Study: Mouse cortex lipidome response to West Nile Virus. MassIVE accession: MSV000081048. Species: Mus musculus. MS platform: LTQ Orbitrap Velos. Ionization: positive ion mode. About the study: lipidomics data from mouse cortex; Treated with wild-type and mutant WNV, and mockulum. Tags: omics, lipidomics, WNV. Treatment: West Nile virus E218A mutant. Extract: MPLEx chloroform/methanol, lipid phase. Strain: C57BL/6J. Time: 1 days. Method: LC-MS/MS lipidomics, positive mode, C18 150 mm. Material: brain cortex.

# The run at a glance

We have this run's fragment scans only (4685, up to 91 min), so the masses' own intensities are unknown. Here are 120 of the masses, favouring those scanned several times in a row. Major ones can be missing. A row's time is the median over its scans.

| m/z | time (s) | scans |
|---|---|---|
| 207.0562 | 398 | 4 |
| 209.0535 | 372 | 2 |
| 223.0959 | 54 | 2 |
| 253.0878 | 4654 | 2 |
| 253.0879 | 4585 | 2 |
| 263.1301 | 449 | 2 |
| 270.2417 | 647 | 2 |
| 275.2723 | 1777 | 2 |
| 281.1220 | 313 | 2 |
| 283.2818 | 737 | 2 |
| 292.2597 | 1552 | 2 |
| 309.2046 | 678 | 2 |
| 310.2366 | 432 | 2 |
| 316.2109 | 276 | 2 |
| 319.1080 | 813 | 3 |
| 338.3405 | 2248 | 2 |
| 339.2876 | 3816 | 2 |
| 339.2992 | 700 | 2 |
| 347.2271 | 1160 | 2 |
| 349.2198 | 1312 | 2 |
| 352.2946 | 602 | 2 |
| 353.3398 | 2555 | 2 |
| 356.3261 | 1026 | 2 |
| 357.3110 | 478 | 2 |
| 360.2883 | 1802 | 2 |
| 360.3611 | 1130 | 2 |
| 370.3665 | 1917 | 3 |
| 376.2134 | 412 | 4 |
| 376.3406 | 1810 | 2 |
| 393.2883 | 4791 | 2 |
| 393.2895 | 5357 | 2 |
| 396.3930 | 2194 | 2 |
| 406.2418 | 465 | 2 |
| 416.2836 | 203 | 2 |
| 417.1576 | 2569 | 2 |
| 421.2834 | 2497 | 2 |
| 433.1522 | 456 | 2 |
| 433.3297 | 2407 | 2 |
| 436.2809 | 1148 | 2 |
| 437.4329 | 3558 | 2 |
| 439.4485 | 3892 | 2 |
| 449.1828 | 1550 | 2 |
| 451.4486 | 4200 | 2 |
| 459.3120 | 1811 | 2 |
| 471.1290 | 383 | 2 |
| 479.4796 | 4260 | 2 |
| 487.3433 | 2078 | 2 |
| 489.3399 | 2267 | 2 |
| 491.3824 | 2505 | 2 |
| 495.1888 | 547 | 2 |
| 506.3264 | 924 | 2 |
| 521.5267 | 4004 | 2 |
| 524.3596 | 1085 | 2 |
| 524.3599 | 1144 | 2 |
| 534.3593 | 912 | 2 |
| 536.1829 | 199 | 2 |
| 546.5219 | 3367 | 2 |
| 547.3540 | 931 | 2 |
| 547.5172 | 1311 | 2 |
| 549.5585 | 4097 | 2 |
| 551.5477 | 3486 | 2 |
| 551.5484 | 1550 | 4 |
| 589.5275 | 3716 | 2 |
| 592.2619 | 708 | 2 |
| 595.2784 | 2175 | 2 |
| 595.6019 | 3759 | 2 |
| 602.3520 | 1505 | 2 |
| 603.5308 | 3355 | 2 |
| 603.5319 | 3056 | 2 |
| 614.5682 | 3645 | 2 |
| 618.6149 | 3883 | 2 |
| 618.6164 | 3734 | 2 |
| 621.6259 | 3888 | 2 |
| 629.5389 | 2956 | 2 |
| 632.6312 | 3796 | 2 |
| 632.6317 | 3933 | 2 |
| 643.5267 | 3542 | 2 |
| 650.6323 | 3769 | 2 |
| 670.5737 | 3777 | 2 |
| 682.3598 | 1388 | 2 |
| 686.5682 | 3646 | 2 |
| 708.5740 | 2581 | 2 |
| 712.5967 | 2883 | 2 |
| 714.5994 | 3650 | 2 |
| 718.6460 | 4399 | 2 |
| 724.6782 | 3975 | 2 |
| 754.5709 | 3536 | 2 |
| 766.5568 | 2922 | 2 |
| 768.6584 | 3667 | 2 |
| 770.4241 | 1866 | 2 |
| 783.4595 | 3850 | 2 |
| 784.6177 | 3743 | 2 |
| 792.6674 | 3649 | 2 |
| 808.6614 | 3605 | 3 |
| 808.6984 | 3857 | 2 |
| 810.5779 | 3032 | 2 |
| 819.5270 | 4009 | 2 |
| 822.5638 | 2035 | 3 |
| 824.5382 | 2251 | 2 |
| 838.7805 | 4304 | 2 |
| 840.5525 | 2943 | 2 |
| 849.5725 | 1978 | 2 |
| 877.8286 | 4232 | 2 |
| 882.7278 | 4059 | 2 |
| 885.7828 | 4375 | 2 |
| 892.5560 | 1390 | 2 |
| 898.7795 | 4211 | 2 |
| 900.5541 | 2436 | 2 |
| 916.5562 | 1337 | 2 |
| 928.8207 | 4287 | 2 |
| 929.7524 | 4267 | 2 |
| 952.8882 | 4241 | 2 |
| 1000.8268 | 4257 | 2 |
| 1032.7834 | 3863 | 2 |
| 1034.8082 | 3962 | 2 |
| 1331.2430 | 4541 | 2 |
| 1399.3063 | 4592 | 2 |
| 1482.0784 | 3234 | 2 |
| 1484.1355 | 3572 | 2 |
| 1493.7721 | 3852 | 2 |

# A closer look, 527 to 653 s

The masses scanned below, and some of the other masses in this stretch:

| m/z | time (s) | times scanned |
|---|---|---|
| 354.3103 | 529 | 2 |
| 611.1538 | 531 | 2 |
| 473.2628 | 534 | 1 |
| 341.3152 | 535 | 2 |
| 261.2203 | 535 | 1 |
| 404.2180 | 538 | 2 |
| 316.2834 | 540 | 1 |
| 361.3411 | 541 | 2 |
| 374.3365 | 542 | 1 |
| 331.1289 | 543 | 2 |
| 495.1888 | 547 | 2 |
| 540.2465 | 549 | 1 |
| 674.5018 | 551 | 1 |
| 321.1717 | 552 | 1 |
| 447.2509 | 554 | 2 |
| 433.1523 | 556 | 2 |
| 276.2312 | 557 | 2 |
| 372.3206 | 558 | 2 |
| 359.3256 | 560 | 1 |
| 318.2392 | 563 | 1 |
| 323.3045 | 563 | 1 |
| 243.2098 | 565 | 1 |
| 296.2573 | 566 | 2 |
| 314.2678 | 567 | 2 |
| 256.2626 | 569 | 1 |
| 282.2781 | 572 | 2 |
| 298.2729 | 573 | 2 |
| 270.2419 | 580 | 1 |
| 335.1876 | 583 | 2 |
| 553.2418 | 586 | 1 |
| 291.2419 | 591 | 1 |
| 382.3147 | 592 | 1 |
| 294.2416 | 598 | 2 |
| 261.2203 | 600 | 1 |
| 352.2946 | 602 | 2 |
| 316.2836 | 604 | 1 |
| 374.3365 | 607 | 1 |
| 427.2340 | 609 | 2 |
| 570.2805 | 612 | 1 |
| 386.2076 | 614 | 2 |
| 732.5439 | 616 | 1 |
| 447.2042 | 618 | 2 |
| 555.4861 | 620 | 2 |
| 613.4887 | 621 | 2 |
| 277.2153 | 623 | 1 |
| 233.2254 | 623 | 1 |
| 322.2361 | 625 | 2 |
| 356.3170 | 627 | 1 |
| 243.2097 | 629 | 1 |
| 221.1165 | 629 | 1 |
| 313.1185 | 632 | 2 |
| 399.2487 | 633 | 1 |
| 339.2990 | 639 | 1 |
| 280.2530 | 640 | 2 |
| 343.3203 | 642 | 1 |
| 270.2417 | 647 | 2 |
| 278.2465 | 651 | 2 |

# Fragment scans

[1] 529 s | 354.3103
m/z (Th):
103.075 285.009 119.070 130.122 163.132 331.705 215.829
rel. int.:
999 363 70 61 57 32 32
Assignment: Likely siloxane background ion. A better scan would help confirm this. Confidence 0.93.

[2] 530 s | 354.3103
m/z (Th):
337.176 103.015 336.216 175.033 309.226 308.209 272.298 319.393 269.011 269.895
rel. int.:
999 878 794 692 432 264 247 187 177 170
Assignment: Likely siloxane background ion. A better scan would help confirm this. Confidence 0.93.

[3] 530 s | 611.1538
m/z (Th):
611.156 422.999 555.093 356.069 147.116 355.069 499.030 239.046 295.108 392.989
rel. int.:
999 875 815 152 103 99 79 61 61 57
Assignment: Precursor loses C4H8 to 555.093. Fragments with one fitting formula: 147.116 C11H15+.

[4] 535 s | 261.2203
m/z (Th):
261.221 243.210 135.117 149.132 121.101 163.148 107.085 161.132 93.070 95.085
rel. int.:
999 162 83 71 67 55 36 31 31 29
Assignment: Ion formula C18H29O+; adduct and structure open. Confidence 1.00.
Fragment ions: 261.221 = precursor; 243.210 = C18H27+; 163.148 = C12H19+; 161.132 = C12H17+; 149.132 = C11H17+; 135.117 = C10H15+; 121.101 = C9H13+; 107.085 = C8H11+; 95.085 = C7H11+; 93.070 = C7H9+

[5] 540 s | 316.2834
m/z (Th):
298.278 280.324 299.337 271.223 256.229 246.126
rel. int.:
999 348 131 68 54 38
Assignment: Tentative composition C18H38NO3+.

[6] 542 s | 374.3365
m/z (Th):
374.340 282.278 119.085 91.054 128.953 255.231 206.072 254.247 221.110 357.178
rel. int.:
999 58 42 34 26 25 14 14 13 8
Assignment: Fragments with one fitting formula: 119.085 C9H11+, 91.054 C7H7+. Possible markers: 91.054 (benzyl or tropylium).

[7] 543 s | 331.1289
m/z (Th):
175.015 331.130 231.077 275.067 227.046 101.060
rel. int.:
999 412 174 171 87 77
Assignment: Tentative composition C15H24O6P+. Confidence 0.50.
Ranked candidates for C15H23O6P [M+H]+: CCCCOP(=O)(OCC1(CO)COC1)Oc1ccccc1 (in silico) (0.15); other (0.85)
Fragment ions: 331.130 = precursor; 275.067 = C11H16O6P+; 231.077 = C10H16O4P+; 227.046 = C10H12O4P+; 175.015 = C6H8O4P+; 101.060 = C5H9O2+

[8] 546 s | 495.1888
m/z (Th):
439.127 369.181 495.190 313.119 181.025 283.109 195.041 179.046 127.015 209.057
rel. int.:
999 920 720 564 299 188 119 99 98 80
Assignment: Precursor loses C4H8 to 439.127. Tentative formulas, best first: C21H37O9P2+ 0.63. If right, neutral C21H36O9P2, [M+H]+. Under C21H37O9P2+: assigned ions: 439.127 C17H29O9P2+, 369.181 C19H30O5P+, 313.119 C15H22O5P+, 283.109 C14H20O4P+, 209.057 C7H14O5P+, 195.041 C6H12O5P+, 181.025 C5H10O5P+, 179.046 C6H12O4P+, 127.015 C2H8O4P+.

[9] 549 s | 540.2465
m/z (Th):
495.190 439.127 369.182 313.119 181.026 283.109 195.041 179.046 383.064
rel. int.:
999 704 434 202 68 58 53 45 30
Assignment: Precursor loses C2H7N to 495.190. Tentative formulas, best first: C23H44NO9P2+ 0.43; C28H40NNaO6P+ 0.13.

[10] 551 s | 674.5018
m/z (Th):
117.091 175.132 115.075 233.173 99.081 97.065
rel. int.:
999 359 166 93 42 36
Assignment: [M+NH4]+ of C33H68O12, probably PPG (11), CC(O)COC(C)COC(C)COC(C)COC(C)COC(C)COC(C)COC(C)COC(C)COC(C)COC(C)CO. Confidence 0.71.
Ranked candidates for C33H68O12 [M+NH4]+: PPG (11), CC(O)COC(C)COC(C)COC(C)COC(C)COC(C)COC(C)COC(C)COC(C)COC(C)COC(C)CO (0.71); other (0.29)
Fragment ions: 175.132 = C9H19O3+; 117.091 = C6H13O2+; 115.075 = C6H11O2+; 99.081 = C6H11O+

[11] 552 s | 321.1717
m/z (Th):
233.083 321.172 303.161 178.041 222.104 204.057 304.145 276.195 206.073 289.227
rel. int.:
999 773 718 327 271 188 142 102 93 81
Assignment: Likely formula C18H25ClN2O ([M+H]+, ion C18H26ClN2O+). Confidence 0.89.
Fragment ions: 321.172 = precursor; 304.145 = C18H23ClNO+; 303.161 = C18H24ClN2+; 233.083 = C13H14ClN2+; 222.104 = C13H17ClN+; 206.073 = C12H13ClN+; 204.057 = C12H11ClN+; 178.041 = C10H9ClN+

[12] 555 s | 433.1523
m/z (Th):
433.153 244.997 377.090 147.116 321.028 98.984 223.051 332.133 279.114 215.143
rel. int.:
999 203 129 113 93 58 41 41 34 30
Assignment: Precursor loses C4H8 to 377.090. Fragments with one fitting formula: 147.116 C11H15+. Tentative formulas, best first: C24H27NaO4P+ 0.14.

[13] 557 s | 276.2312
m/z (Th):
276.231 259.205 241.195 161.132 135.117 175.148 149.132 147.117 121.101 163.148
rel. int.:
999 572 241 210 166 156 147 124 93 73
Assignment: Ion formula C18H30NO+; adduct and structure open. Confidence 0.98.
Fragment ions: 276.231 = precursor; 259.205 = C18H27O+; 241.195 = C18H25+; 175.148 = C13H19+; 163.148 = C12H19+; 161.132 = C12H17+; 149.132 = C11H17+; 147.117 = C11H15+; 135.117 = C10H15+; 121.101 = C9H13+

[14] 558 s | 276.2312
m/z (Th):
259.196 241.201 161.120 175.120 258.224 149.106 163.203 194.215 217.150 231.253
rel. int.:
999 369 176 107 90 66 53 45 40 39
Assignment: Ion formula C18H30NO+; adduct and structure open. A better scan would help confirm this. Much of the strong signal is not assigned to this ion.

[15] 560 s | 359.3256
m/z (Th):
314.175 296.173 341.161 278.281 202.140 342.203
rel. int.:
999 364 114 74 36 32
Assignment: Tentative composition C20H43N2O3+. A better scan would help confirm this. Much of the strong signal is not assigned to this ion.

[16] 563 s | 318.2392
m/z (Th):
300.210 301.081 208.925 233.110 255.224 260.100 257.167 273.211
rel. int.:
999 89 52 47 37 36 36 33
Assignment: Ion formula C18H33NNaO2+; adduct and structure open. Another ion of the same compound would help confirm this.

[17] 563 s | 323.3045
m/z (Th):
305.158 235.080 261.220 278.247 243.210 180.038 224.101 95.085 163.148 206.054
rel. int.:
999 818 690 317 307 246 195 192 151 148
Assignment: Precursor loses C2H7N to 278.247. Fragments with one fitting formula: 163.148 C12H19+, 95.085 C7H11+.

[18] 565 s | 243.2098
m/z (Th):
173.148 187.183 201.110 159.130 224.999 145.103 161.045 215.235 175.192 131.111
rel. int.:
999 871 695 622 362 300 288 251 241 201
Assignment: Ion formula C18H27+; adduct and structure open. A better scan would help confirm this. Much of the strong signal is not assigned to this ion.

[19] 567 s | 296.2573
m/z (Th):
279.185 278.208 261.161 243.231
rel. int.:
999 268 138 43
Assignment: Tentative composition C18H34NO2+. Another ion of the same compound would help confirm this. Much of the strong signal is not assigned to this ion.

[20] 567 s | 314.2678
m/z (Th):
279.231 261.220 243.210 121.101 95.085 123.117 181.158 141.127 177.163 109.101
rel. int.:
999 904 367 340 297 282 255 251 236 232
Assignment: Ion formula C18H36NO3+; adduct and structure open. Confidence 1.00.
Fragment ions: 279.231 = C18H31O2+; 261.220 = C18H29O+; 243.210 = C18H27+; 181.158 = C12H21O+; 141.127 = C9H17O+; 123.117 = C9H15+; 121.101 = C9H13+; 109.101 = C8H13+; 95.085 = C7H11+

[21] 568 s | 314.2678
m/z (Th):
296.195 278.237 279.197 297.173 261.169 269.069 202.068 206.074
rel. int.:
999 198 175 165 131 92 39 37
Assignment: Tentative composition C18H36NO3+. Much of the strong signal is not assigned to this ion.

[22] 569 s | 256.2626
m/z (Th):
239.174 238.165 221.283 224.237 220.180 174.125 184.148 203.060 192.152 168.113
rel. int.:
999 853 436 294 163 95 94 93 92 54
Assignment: Tentative composition C16H34NO+. A better scan would help confirm this.

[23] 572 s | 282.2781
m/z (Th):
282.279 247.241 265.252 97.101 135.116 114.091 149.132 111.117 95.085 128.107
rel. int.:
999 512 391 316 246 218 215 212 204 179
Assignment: Tentatively the lipid FA 18:1 amide (C18H35NO, [M+H]+). Confidence 0.53.
Fragment ions: 282.279 = precursor; 265.252 = C18H33O+; 247.241 = C18H31+; 149.132 = C11H17+; 135.116 = C10H15+; 128.107 = C7H14NO+; 114.091 = C6H12NO+; 111.117 = C8H15+; 97.101 = C7H13+; 95.085 = C7H11+

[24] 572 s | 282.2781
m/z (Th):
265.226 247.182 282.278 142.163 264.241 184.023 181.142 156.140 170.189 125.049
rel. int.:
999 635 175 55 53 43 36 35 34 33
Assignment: Tentative composition C18H36NO+. Much of the strong signal is not assigned to this ion.

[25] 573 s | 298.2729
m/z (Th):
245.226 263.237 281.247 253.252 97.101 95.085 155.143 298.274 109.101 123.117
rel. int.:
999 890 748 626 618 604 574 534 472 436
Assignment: Ion formula C18H36NO2+; adduct and structure open. Confidence 0.98.
Ranked candidates for C18H35NO2 [M+H]+: 10-oxooctadecanamide, CCCCCCCCC(=O)CCCCCCCCC(N)=O (0.26); 8-(3-octyloxiran-2-yl)octanamide, CCCCCCCCC1OC1CCCCCCCC(N)=O (0.08); other (0.66)
Fragment ions: 298.274 = precursor; 281.247 = C18H33O2+; 263.237 = C18H31O+; 253.252 = C17H33O+; 245.226 = C18H29+; 155.143 = C10H19O+; 123.117 = C9H15+; 109.101 = C8H13+; 97.101 = C7H13+; 95.085 = C7H11+

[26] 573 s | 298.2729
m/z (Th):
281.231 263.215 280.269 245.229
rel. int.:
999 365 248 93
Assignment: Tentative composition C18H36NO2+. Another ion of the same compound would help confirm this. Much of the strong signal is not assigned to this ion.

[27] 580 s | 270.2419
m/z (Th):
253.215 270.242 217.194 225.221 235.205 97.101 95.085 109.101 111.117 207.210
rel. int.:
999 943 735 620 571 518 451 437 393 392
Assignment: Ion formula C16H32NO2+; adduct and structure open. Confidence 0.99.
Fragment ions: 270.242 = precursor; 253.215 = C16H29O2+; 235.205 = C16H27O+; 225.221 = C15H29O+; 217.194 = C16H25+; 207.210 = C15H27+; 111.117 = C8H15+; 109.101 = C8H13+; 97.101 = C7H13+; 95.085 = C7H11+

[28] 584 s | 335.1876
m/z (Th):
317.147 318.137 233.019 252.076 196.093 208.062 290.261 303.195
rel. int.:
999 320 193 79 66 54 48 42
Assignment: Ion formula C19H28ClN2O+; adduct and structure open. A better scan would help confirm this. Much of the strong signal is not assigned to this ion.

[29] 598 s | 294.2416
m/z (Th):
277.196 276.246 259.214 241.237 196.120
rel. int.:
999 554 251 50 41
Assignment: Ion formula C18H32NO2+; adduct and structure open. A better scan would help confirm this. Much of the strong signal is not assigned to this ion.

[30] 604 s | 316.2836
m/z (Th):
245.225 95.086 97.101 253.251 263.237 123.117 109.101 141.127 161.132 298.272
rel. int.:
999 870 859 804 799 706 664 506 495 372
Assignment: Ion formula C18H38NO3+; adduct and structure open. Confidence 1.00.
Fragment ions: 298.272 = C18H36NO2+; 263.237 = C18H31O+; 253.251 = C17H33O+; 245.225 = C18H29+; 161.132 = C12H17+; 141.127 = C9H17O+; 123.117 = C9H15+; 109.101 = C8H13+; 97.101 = C7H13+; 95.086 = C7H11+

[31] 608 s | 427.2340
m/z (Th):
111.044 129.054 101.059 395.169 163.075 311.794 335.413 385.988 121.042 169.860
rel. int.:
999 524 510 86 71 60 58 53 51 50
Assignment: Fragments with one fitting formula: 111.044 C6H7O2+, 101.059 C5H9O2+. Tentative formulas, best first: C19H41O6P2+ 0.10; C22H36ClN2O4+ 0.09.

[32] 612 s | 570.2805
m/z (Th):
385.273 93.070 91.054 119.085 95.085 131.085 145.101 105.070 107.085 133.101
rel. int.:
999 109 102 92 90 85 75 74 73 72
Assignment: LPS 22:6, C28H44NO9P, [M+H]+ (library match).
Fragment ions: 385.273 = C25H37O3+; 145.101 = C11H13+; 133.101 = C10H13+; 131.085 = C10H11+; 119.085 = C9H11+; 107.085 = C8H11+; 105.070 = C8H9+; 95.085 = C7H11+; 93.070 = C7H9+; 91.054 = C7H7+

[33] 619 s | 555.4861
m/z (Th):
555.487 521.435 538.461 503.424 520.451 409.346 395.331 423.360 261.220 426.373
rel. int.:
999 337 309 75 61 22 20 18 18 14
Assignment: Tentative composition C36H63N2O2+. A better scan would help confirm this.

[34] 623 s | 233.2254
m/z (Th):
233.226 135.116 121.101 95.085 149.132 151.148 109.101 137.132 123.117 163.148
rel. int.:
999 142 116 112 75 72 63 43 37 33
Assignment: Ion formula C17H29+; adduct and structure open. Confidence 1.00.
Fragment ions: 233.226 = precursor; 163.148 = C12H19+; 151.148 = C11H19+; 149.132 = C11H17+; 137.132 = C10H17+; 135.116 = C10H15+; 123.117 = C9H15+; 121.101 = C9H13+; 109.101 = C8H13+; 95.085 = C7H11+

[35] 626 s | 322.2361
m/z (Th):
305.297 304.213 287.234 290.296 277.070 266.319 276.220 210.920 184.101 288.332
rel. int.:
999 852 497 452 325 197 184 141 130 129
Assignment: Tentative composition C19H32NO3+. Much of the strong signal is not assigned to this ion.

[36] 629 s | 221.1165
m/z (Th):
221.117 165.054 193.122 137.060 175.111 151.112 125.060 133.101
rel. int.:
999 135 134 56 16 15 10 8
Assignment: Ion formula C13H17O3+; adduct and structure open. Confidence 1.00.
Fragment ions: 221.117 = precursor; 193.122 = C12H17O2+; 175.111 = C12H15O+; 165.054 = C9H9O3+; 151.112 = C10H15O+; 137.060 = C8H9O2+; 133.101 = C10H13+; 125.060 = C7H9O2+

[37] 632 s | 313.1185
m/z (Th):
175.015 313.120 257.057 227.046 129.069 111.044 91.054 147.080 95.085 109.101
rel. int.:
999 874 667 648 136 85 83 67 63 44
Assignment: Precursor loses C4H8 to 257.057. Tentative formulas, best first: C15H22O5P+ 0.64. If right, neutral C15H21O5P, [M+H]+. Under C15H22O5P+: assigned product ions: 257.057 C11H14O5P+, 227.046 C10H12O4P+, 175.015 C6H8O4P+, 147.080 C10H11O+, 129.069 C10H9+, 111.044 C6H7O2+, 109.101 C8H13+, 95.085 C7H11+, 91.054 C7H7+.

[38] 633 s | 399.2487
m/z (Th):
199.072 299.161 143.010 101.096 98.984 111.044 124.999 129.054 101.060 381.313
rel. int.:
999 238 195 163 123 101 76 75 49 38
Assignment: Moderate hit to Tri(butoxyethyl)phosphate, CCCCOCCOP(=O)(OCCOCCCC)OCCOCCCC; C18H39O7P as [M+H]+. The formula is firmer than the structure.
Fragment ions: 299.161 = C12H28O6P+; 199.072 = C6H16O5P+; 143.010 = C2H8O5P+; 124.999 = C2H6O4P+; 101.096 = C6H13O+; 98.984 = H4O4P+

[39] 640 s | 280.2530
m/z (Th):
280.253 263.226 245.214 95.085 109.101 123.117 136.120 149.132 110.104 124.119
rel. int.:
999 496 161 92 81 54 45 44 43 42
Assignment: No confident match or formula.

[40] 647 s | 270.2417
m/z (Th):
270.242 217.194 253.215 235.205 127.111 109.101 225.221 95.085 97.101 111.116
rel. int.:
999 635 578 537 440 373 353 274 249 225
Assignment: Ion formula C16H32NO2+; adduct and structure open. Confidence 0.99.
Fragment ions: 270.242 = precursor; 253.215 = C16H29O2+; 235.205 = C16H27O+; 225.221 = C15H29O+; 217.194 = C16H25+; 127.111 = C8H15O+; 111.116 = C8H15+; 109.101 = C8H13+; 97.101 = C7H13+; 95.085 = C7H11+

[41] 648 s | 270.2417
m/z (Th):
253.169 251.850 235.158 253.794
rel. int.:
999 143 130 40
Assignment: Tentative composition C16H32NO2+. Much of the strong signal is not assigned to this ion.

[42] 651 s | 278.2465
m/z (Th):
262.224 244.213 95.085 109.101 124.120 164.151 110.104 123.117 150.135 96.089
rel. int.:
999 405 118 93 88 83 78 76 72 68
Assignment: Ion formula C18H32NO+; adduct and structure open. A better scan would help confirm this. Much of the strong signal is not assigned to this ion.

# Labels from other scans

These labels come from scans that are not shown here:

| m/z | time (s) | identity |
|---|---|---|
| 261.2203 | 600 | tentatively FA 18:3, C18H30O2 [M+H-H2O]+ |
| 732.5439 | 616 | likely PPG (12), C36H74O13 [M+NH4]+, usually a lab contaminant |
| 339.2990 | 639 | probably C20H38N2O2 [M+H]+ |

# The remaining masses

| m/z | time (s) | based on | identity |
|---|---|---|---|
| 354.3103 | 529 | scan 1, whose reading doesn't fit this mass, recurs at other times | not assigned (perhaps background, or a peak's tail) |
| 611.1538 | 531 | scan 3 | not assigned |
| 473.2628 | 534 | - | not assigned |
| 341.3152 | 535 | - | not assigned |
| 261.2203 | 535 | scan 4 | C18H29O+ |
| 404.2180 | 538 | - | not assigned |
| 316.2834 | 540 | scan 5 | tentatively C18H38NO3+ |
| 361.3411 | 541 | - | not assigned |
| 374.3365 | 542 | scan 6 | not assigned |
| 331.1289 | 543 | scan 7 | tentatively C15H24O6P+ |
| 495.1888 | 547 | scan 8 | not assigned |
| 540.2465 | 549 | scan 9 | not assigned |
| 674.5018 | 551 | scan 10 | likely PPG (11), C33H68O12 [M+NH4]+, usually a lab contaminant |
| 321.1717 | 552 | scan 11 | probably C18H25ClN2O [M+H]+ |
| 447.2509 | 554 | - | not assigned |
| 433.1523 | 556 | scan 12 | not assigned |
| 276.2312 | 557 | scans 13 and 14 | C18H30NO+ |
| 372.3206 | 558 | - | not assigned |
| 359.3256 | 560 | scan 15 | tentatively C20H43N2O3+ (the spectrum may be mixed) |
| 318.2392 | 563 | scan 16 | probably C18H33NNaO2+ |
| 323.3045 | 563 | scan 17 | not assigned |
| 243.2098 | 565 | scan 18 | probably C18H27+ (the spectrum may be mixed) |
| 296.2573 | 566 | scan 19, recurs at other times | tentatively C18H34NO2+ (the spectrum may be mixed) (perhaps background, or a peak's tail) |
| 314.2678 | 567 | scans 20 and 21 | C18H36NO3+ |
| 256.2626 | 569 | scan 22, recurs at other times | tentatively C16H34NO+ (perhaps background, or a peak's tail) |
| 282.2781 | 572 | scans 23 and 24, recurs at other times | tentatively FA 18:1 amide, C18H35NO [M+H]+, usually a lab contaminant (perhaps background, or a peak's tail) |
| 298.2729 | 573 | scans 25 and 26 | C18H36NO2+ |
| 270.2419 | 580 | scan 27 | C16H32NO2+ |
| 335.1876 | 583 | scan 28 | probably C19H28ClN2O+ (the spectrum may be mixed) |
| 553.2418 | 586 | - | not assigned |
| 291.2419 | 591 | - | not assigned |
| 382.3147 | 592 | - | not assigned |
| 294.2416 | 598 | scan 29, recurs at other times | probably C18H32NO2+ (the spectrum may be mixed) (perhaps background, or a peak's tail) |
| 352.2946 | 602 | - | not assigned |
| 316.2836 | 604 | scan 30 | C18H38NO3+ |
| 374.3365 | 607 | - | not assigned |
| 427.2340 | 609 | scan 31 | not assigned |
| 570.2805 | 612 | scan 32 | putatively LPS 22:6, C28H44NO9P [M+H]+ |
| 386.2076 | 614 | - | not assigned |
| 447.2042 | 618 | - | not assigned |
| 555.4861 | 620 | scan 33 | tentatively C36H63N2O2+ |
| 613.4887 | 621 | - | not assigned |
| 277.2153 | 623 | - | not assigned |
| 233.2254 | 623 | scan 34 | C17H29+ |
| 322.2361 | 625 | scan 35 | tentatively C19H32NO3+ (the spectrum may be mixed) |
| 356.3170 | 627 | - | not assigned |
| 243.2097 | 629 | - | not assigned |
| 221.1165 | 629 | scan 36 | C13H17O3+ |
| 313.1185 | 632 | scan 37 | not assigned |
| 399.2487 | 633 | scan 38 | tentatively Tri(butoxyethyl)phosphate or an isomer, C18H39O7P [M+H]+, usually a lab contaminant |
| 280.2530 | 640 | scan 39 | not assigned |
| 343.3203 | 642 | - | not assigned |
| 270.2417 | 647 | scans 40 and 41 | C16H32NO2+ |
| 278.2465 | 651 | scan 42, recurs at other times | probably C18H32NO+ (the spectrum may be mixed) (perhaps background, or a peak's tail) |